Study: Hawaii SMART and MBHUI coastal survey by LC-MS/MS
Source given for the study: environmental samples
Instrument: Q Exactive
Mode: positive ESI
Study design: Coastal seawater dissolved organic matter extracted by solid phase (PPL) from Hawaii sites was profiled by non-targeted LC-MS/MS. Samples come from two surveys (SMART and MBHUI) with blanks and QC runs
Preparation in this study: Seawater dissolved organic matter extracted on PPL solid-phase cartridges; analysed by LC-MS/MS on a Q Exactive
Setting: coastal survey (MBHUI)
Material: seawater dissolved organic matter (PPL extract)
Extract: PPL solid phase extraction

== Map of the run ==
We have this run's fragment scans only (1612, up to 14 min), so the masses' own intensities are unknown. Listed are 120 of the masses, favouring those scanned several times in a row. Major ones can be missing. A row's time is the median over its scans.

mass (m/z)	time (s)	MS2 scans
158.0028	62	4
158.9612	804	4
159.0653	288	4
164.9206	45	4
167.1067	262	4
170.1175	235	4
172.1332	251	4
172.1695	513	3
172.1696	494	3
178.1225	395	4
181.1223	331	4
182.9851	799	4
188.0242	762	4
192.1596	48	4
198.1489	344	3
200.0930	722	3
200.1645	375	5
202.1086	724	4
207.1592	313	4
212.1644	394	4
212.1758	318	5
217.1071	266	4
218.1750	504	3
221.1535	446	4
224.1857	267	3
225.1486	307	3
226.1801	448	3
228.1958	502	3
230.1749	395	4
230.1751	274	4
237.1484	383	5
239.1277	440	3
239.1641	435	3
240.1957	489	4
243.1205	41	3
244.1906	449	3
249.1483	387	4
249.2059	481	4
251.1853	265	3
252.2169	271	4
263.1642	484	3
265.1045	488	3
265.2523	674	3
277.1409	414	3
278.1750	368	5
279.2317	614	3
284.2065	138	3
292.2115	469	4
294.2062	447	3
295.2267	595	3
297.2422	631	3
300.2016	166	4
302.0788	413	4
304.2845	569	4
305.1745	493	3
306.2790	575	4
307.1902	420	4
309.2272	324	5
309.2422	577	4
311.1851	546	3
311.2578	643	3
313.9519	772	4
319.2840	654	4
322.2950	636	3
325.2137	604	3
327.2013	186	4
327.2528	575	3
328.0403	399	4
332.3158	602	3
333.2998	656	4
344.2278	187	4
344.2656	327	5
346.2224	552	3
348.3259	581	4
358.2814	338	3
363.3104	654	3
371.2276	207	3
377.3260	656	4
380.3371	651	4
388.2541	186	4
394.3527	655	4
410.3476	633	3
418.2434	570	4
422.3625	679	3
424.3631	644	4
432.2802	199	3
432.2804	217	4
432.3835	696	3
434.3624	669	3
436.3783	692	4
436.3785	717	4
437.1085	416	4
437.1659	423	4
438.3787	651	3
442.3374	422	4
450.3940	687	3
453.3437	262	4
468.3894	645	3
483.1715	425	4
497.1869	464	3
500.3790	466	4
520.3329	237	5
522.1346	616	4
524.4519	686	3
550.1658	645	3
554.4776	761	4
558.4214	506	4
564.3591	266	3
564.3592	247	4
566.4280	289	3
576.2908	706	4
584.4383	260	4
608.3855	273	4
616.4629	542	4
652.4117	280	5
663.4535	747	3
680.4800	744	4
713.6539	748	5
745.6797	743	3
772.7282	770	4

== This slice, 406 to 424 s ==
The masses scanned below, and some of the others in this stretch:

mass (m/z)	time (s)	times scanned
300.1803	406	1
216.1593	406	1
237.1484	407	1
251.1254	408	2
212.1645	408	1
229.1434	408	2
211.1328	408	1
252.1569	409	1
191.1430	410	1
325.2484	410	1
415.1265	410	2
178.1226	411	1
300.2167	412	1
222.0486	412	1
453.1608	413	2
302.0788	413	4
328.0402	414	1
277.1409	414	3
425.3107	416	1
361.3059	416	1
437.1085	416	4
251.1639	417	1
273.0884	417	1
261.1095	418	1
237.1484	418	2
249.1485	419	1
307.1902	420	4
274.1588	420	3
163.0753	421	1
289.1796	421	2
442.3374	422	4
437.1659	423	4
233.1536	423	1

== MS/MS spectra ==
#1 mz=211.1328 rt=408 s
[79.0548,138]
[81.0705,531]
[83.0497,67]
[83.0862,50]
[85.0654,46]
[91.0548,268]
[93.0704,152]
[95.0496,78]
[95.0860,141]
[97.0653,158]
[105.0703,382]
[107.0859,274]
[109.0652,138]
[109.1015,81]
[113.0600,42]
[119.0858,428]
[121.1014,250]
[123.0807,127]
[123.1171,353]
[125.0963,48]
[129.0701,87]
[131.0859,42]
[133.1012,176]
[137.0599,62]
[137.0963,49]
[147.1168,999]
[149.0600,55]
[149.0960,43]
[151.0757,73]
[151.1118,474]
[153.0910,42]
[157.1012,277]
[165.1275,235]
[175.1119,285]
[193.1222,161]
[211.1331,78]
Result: Tentatively the lipid FA 12:2;O2 (C12H20O4, [M+H-H2O]+). (p = 0.57).
Annotated peaks: m/z 211.1331 C12H19O3+ precursor; m/z 193.1222 C12H17O2+ (H2O lost); m/z 175.1119 C12H15O+ (2 H2O lost); m/z 165.1275 C11H17O+ (CH2O2 lost); m/z 157.1012 C12H13+ (3 H2O lost); m/z 153.0910 C9H13O2+ (C3H6O lost); m/z 151.1118 C10H15O+ (C2H4O2 lost); m/z 151.0757 C9H11O2+ (C3H8O lost); m/z 149.0960 C10H13O+ (C2H6O2 lost); m/z 149.0600 C9H9O2+; m/z 147.1168 C11H15+ (CH2O2 + H2O lost); m/z 137.0963 C9H13O+ (C3H6O2 lost); m/z 137.0599 C8H9O2+ (C4H10O lost); m/z 133.1012 C10H13+ (C2H6O3 lost); m/z 131.0859 C10H11+; m/z 129.0701 C10H9+; m/z 125.0963 C8H13O+ (C4H6O2 lost); m/z 123.1171 C9H15+ (C3H4O3 lost); m/z 123.0807 C8H11O+ (C4H8O2 lost); m/z 119.0858 C9H11+ (C3H8O3 lost); m/z 113.0600 C6H9O2+ (C6H10O lost); m/z 109.1015 C8H13+; m/z 109.0652 C7H9O+; m/z 107.0859 C8H11+; m/z 105.0703 C8H9+; m/z 97.0653 C6H9O+; m/z 95.0860 C7H11+; m/z 95.0496 C6H7O+; m/z 93.0704 C7H9+; m/z 91.0548 C7H7+; m/z 85.0654 C5H9O+; m/z 83.0862 C6H11+; m/z 83.0497 C5H7O+; m/z 81.0705 C6H9+; m/z 79.0548 C6H7+

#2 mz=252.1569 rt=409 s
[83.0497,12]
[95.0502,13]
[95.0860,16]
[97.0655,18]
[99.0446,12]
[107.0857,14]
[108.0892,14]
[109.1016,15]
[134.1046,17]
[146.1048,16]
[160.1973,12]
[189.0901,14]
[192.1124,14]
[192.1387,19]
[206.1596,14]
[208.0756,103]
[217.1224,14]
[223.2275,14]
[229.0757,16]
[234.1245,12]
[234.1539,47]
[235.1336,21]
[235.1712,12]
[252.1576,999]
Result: Ion formula C12H23NNaO3+; adduct and structure open. Another ion of the same compound would help confirm this.

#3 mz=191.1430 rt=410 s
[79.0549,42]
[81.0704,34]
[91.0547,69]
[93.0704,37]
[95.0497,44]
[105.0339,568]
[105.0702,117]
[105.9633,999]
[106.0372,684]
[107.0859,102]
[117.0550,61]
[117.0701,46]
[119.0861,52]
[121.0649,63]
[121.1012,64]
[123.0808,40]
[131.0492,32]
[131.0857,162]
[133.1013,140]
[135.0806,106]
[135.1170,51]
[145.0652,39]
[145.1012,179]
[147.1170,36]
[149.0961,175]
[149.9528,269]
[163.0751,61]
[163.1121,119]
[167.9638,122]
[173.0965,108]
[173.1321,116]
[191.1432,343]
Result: Best ion formula, uncertain: C13H19O+.

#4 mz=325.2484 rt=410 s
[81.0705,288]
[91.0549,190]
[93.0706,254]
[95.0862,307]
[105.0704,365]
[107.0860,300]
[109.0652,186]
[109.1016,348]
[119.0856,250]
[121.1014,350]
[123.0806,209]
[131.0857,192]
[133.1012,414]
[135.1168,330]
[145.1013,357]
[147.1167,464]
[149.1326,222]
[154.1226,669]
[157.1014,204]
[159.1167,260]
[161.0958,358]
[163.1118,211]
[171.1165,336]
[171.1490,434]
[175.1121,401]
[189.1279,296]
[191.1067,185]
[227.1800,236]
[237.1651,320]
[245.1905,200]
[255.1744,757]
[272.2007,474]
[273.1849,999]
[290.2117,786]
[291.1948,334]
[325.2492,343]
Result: Best ion formula, uncertain: C18H33N2O3+. This spectrum alone may not be enough to confirm it. (p = 0.56).
Annotated peaks: m/z 325.2492 C18H33N2O3+ precursor; m/z 290.2117 C18H28NO2+ (H2O + NH3 lost); m/z 272.2007 C18H26NO+ (2 H2O + NH3 lost); m/z 245.1905 C17H25O+; m/z 227.1800 C17H23+; m/z 175.1121 C12H15O+; m/z 171.1490 C9H19N2O+; m/z 171.1165 C13H15+; m/z 163.1118 C11H15O+; m/z 161.0958 C11H13O+; m/z 159.1167 C12H15+; m/z 157.1014 C12H13+; m/z 154.1226 C9H16NO+; m/z 149.1326 C11H17+; m/z 147.1167 C11H15+; m/z 145.1013 C11H13+; m/z 135.1168 C10H15+; m/z 133.1012 C10H13+; m/z 131.0857 C10H11+; m/z 123.0806 C8H11O+; m/z 119.0856 C9H11+; m/z 109.1016 C8H13+; m/z 109.0652 C7H9O+; m/z 107.0860 C8H11+; m/z 105.0704 C8H9+; m/z 95.0862 C7H11+; m/z 93.0706 C7H9+; m/z 91.0549 C7H7+; m/z 81.0705 C6H9+

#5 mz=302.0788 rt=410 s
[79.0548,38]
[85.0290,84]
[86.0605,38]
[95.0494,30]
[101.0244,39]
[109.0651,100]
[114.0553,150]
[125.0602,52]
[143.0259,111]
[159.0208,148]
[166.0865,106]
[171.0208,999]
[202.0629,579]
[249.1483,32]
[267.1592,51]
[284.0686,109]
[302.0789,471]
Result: Best ion formula, uncertain: C13H17ClNO5+. (p = 0.52).
Annotated peaks: m/z 302.0789 C13H17ClNO5+ precursor; m/z 284.0686 C13H15ClNO4+ (H2O lost); m/z 202.0629 C9H13ClNO2+; m/z 171.0208 C8H8ClO2+; m/z 166.0865 C9H12NO2+; m/z 159.0208 C7H8ClO2+; m/z 143.0259 C7H8ClO+; m/z 125.0602 C7H9O2+; m/z 114.0553 C5H8NO2+; m/z 109.0651 C7H9O+; m/z 85.0290 C4H5O2+

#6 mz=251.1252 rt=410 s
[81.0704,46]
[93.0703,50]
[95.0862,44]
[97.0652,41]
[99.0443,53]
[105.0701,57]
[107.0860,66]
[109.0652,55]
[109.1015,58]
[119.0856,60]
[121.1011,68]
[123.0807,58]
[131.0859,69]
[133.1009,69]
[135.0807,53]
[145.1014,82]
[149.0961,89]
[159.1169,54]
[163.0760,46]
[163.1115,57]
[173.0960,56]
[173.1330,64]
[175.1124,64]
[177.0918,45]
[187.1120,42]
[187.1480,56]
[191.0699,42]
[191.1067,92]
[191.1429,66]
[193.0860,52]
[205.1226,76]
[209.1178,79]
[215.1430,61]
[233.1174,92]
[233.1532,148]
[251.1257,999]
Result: Ion C12H20NaO4+, likely [M+Na]+ of C12H20O4; structure open. (p = 0.89).
Annotated peaks: m/z 251.1257 C12H20NaO4+ precursor; m/z 209.1178 C12H17O3+; m/z 191.1067 C12H15O2+; m/z 177.0918 C11H13O2+; m/z 175.1124 C12H15O+; m/z 173.0960 C12H13O+; m/z 163.1115 C11H15O+; m/z 163.0760 C10H11O2+; m/z 159.1169 C12H15+; m/z 149.0961 C10H13O+; m/z 145.1014 C11H13+; m/z 135.0807 C9H11O+; m/z 133.1009 C10H13+; m/z 131.0859 C10H11+; m/z 123.0807 C8H11O+; m/z 119.0856 C9H11+; m/z 109.1015 C8H13+; m/z 109.0652 C7H9O+; m/z 107.0860 C8H11+; m/z 105.0701 C8H9+; m/z 99.0443 C5H7O2+; m/z 97.0652 C6H9O+; m/z 95.0862 C7H11+; m/z 93.0703 C7H9+; m/z 81.0704 C6H9+

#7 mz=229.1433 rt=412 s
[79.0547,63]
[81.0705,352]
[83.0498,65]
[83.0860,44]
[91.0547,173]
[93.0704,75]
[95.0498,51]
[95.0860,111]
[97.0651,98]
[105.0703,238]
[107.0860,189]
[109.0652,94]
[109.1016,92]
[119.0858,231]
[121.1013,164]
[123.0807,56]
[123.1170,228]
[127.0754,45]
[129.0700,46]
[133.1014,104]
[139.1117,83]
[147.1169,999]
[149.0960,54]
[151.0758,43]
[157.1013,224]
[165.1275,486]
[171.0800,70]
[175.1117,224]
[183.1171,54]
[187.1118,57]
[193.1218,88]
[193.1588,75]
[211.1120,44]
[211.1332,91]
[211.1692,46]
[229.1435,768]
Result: Elutes with scan 1, and together they fit one molecule, C12H20O4, as [M+H-H2O]+ there and [M+H]+ here. [M+H]+ of C12H20O4. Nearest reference: FA 12:2;O2; the fit is partial. Only the carbons, unsaturation and extra oxygens of the chain are known. Class: fatty acid.
Annotated peaks: m/z 229.1435 C12H21O4+ precursor; m/z 175.1117 C12H15O+ (3 H2O lost); m/z 165.1275 C11H17O+ (CH2O2 + H2O lost); m/z 157.1013 C12H13+; m/z 147.1169 C11H15+; m/z 133.1014 C10H13+; m/z 129.0700 C10H9+; m/z 127.0754 C7H11O2+; m/z 123.1170 C9H15+; m/z 123.0807 C8H11O+; m/z 119.0858 C9H11+; m/z 109.1016 C8H13+; m/z 109.0652 C7H9O+; m/z 107.0860 C8H11+; m/z 105.0703 C8H9+; m/z 97.0651 C6H9O+; m/z 95.0860 C7H11+; m/z 95.0498 C6H7O+; m/z 93.0704 C7H9+; m/z 91.0547 C7H7+; m/z 83.0860 C6H11+; m/z 83.0498 C5H7O+; m/z 81.0705 C6H9+; m/z 79.0547 C6H7+

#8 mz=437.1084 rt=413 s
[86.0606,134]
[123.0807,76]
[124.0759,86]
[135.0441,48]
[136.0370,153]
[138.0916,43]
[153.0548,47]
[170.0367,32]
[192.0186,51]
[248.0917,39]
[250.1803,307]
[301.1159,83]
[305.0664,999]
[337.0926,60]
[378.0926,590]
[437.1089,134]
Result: Mass differences fit C5H8O4 to 305.0664. Fragments with one fitting formula: 124.0759 C7H10NO+, 123.0807 C8H11O+, 86.0606 C4H8NO+. No confident formula. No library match.

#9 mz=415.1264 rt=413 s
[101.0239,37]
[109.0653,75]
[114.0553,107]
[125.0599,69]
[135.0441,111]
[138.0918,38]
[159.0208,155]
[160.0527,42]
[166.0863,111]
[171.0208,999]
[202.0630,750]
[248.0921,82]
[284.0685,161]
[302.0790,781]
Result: Fragments with one fitting formula: 125.0599 C7H9O2+, 114.0553 C5H8NO2+, 109.0653 C7H9O+. Ranked ion formulas (unconfirmed): C18H24ClN2O7+ 0.15. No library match.

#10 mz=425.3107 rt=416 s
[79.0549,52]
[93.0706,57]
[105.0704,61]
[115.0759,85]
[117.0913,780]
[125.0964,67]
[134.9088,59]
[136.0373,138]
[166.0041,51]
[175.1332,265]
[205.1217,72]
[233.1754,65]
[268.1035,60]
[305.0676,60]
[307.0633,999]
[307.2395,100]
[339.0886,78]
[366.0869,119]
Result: Ion formula C21H45O8+; adduct and structure open. (p = 0.99). Likely class: Organooxygen compounds.
Annotated peaks: m/z 233.1754 C12H25O4+; m/z 175.1332 C9H19O3+; m/z 125.0964 C8H13O+; m/z 117.0913 C6H13O2+; m/z 115.0759 C6H11O2+; m/z 105.0704 C8H9+; m/z 93.0706 C7H9+; m/z 79.0549 C6H7+

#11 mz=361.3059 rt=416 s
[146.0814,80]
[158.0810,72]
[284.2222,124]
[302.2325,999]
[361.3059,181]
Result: Mass differences fit C3H9N to 302.2325. Ranked ion formulas (unconfirmed): C19H41N2O4+ 0.61. Under C19H41N2O4+: fragment formulas: 302.2325 C16H32NO4+, 284.2222 C16H30NO3+, 158.0810 C7H12NO3+, 146.0814 C6H12NO3+. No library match.

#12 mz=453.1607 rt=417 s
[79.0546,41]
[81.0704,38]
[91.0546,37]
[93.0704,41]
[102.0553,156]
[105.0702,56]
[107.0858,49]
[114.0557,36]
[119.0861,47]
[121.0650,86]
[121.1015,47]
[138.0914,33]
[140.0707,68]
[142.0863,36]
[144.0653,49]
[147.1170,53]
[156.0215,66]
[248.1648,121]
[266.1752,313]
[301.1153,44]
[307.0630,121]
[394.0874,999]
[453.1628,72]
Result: Mass differences fit C3H9N to 394.0874. Fragments with one fitting formula: 147.1170 C11H15+, 140.0707 C7H10NO2+, 121.0650 C8H9O+, 105.0702 C8H9+, 102.0553 C4H8NO2+. No confident formula. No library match.

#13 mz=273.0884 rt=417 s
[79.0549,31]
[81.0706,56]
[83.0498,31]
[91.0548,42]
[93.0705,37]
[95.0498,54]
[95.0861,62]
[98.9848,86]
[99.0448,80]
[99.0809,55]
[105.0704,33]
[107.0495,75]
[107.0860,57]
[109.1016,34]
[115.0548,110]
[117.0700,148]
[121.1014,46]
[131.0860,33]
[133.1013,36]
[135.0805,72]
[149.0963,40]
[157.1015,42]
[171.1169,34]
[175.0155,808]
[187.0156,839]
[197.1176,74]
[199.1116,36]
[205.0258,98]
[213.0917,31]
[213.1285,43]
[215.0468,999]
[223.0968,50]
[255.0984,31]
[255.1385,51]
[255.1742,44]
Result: Best ion formula, uncertain: C12H18O5P+. (p = 0.78).
Annotated peaks: m/z 215.0468 C9H12O4P+ (C3H6O lost); m/z 205.0258 C7H10O5P+ (C5H8 lost); m/z 187.0156 C7H8O4P+ (C5H10O lost); m/z 175.0155 C6H8O4P+ (C6H10O lost); m/z 149.0963 C10H13O+; m/z 135.0805 C9H11O+; m/z 117.0700 C9H9+; m/z 115.0548 C9H7+; m/z 107.0860 C8H11+; m/z 107.0495 C7H7O+; m/z 99.0809 C6H11O+; m/z 99.0448 C5H7O2+; m/z 98.9848 H4O4P+; m/z 95.0861 C7H11+; m/z 95.0498 C6H7O+; m/z 91.0548 C7H7+; m/z 81.0706 C6H9+

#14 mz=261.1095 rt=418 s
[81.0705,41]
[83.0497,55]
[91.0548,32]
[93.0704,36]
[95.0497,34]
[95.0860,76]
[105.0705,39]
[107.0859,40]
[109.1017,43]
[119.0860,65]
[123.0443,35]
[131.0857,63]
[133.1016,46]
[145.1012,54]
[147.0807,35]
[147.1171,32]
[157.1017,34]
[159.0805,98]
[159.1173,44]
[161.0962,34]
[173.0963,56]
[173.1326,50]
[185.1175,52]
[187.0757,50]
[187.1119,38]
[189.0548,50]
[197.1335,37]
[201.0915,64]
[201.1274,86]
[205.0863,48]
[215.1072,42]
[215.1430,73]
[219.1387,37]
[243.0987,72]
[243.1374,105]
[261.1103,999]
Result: Ion C13H18NaO4+, likely [M+Na]+ of C13H18O4; structure open. (p = 0.87).
Annotated peaks: m/z 261.1103 C13H18NaO4+ precursor; m/z 205.0863 C12H13O3+; m/z 201.0915 C13H13O2+; m/z 187.1119 C13H15O+; m/z 187.0757 C12H11O2+; m/z 185.1175 C10H17O3+ (C3HNaO lost); m/z 173.0963 C12H13O+; m/z 161.0962 C11H13O+; m/z 159.1173 C12H15+; m/z 159.0805 C11H11O+; m/z 157.1017 C12H13+; m/z 147.1171 C11H15+; m/z 147.0807 C10H11O+; m/z 145.1012 C11H13+; m/z 133.1016 C10H13+; m/z 131.0857 C10H11+; m/z 123.0443 C7H7O2+; m/z 119.0860 C9H11+; m/z 109.1017 C8H13+; m/z 107.0859 C8H11+; m/z 105.0705 C8H9+; m/z 95.0860 C7H11+; m/z 95.0497 C6H7O+; m/z 93.0704 C7H9+; m/z 91.0548 C7H7+; m/z 83.0497 C5H7O+; m/z 81.0705 C6H9+

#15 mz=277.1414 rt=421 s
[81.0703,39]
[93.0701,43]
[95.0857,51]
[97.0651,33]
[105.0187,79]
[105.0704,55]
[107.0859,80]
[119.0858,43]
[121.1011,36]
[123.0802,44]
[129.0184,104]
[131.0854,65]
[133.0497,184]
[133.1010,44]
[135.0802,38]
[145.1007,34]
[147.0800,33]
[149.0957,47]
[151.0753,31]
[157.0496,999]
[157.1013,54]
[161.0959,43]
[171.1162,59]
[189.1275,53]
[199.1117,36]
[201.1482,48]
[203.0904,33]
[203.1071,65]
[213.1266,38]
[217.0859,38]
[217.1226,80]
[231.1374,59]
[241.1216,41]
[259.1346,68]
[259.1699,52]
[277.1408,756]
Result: Ion C14H22NaO4+, likely [M+Na]+ of C14H22O4; structure open. (p = 0.74).
Annotated peaks: m/z 277.1408 C14H22NaO4+ precursor; m/z 217.1226 C14H17O2+; m/z 203.1071 C13H15O2+; m/z 201.1482 C11H21O3+ (C3HNaO lost); m/z 189.1275 C13H17O+; m/z 161.0959 C11H13O+; m/z 157.1013 C12H13+; m/z 157.0496 C7H9O4+; m/z 149.0957 C10H13O+; m/z 133.1010 C10H13+; m/z 133.0497 C5H9O4+; m/z 131.0854 C10H11+; m/z 129.0184 C5H5O4+; m/z 123.0802 C8H11O+; m/z 119.0858 C9H11+; m/z 107.0859 C8H11+; m/z 105.0704 C8H9+; m/z 105.0187 C3H5O4+; m/z 95.0857 C7H11+; m/z 93.0701 C7H9+

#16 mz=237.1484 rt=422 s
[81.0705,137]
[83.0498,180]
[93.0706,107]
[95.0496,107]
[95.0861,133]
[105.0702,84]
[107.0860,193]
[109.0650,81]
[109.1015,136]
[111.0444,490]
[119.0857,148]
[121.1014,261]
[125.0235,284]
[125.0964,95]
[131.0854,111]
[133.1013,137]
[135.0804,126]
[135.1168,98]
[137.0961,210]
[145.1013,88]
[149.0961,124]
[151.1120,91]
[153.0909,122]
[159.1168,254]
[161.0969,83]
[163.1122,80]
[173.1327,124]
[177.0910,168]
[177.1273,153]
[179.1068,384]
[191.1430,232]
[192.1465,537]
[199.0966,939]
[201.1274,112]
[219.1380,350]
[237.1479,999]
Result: Ion formula C14H21O3+; adduct and structure open. (p = 1.00).
Annotated peaks: m/z 237.1479 C14H21O3+ precursor; m/z 219.1380 C14H19O2+ (H2O lost); m/z 201.1274 C14H17O+ (2 H2O lost); m/z 191.1430 C13H19O+ (CH2O2 lost); m/z 179.1068 C11H15O2+ (C3H6O lost); m/z 177.1273 C12H17O+ (C2H4O2 lost); m/z 177.0910 C11H13O2+ (C3H8O lost); m/z 173.1327 C13H17+ (CH2O2 + H2O lost); m/z 163.1122 C11H15O+ (C3H6O2 lost); m/z 161.0969 C11H13O+ (C3H8O2 lost); m/z 159.1168 C12H15+ (C2H6O3 lost); m/z 153.0909 C9H13O2+ (C5H8O lost); m/z 151.1120 C10H15O+ (C4H6O2 lost); m/z 149.0961 C10H13O+ (C4H8O2 lost); m/z 145.1013 C11H13+ (C3H8O3 lost); m/z 137.0961 C9H13O+; m/z 135.1168 C10H15+; m/z 135.0804 C9H11O+; m/z 133.1013 C10H13+; m/z 131.0854 C10H11+; m/z 125.0964 C8H13O+; m/z 125.0235 C6H5O3+; m/z 119.0857 C9H11+; m/z 111.0444 C6H7O2+; m/z 109.1015 C8H13+; m/z 109.0650 C7H9O+; m/z 107.0860 C8H11+; m/z 105.0702 C8H9+; m/z 95.0861 C7H11+; m/z 95.0496 C6H7O+; m/z 93.0706 C7H9+; m/z 83.0498 C5H7O+; m/z 81.0705 C6H9+

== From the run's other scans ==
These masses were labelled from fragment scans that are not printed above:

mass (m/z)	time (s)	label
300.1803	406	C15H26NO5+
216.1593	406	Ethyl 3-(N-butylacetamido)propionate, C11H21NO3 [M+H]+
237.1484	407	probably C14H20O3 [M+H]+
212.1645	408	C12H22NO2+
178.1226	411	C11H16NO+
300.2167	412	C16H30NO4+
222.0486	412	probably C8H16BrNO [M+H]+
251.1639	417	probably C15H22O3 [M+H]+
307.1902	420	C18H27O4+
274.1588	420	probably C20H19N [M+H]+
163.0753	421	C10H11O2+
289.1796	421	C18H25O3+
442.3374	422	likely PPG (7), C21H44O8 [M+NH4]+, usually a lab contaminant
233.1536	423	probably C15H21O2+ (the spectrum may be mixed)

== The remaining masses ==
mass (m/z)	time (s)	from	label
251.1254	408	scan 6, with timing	probably [M+Na]+ of the molecule that gives 229.1434 (tentatively FA 12:2;O2 or an isomer)
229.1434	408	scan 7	tentatively FA 12:2;O2 or an isomer, C12H20O4 [M+H]+
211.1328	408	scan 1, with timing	probably [M+H-H2O]+ of the molecule that gives 229.1434 (tentatively FA 12:2;O2 or an isomer)
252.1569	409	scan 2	probably C12H23NNaO3+
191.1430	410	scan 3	tentatively C13H19O+
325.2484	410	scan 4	tentatively C18H33N2O3+
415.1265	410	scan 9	unknown
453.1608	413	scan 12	unknown
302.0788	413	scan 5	tentatively C13H17ClNO5+
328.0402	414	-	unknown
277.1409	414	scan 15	probably C14H22O4 [M+Na]+
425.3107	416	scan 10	C21H45O8+
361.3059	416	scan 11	unknown
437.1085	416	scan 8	unknown
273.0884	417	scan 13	tentatively C12H18O5P+
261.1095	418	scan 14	probably C13H18O4 [M+Na]+
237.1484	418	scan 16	C14H21O3+
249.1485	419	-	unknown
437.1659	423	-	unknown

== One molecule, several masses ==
- At 408 s, 3 masses probably come from one molecule, tentatively FA 12:2;O2 or an isomer (C12H20O4): 229.1434 [M+H]+, 251.1254 [M+Na]+ and 211.1328 [M+H-H2O]+.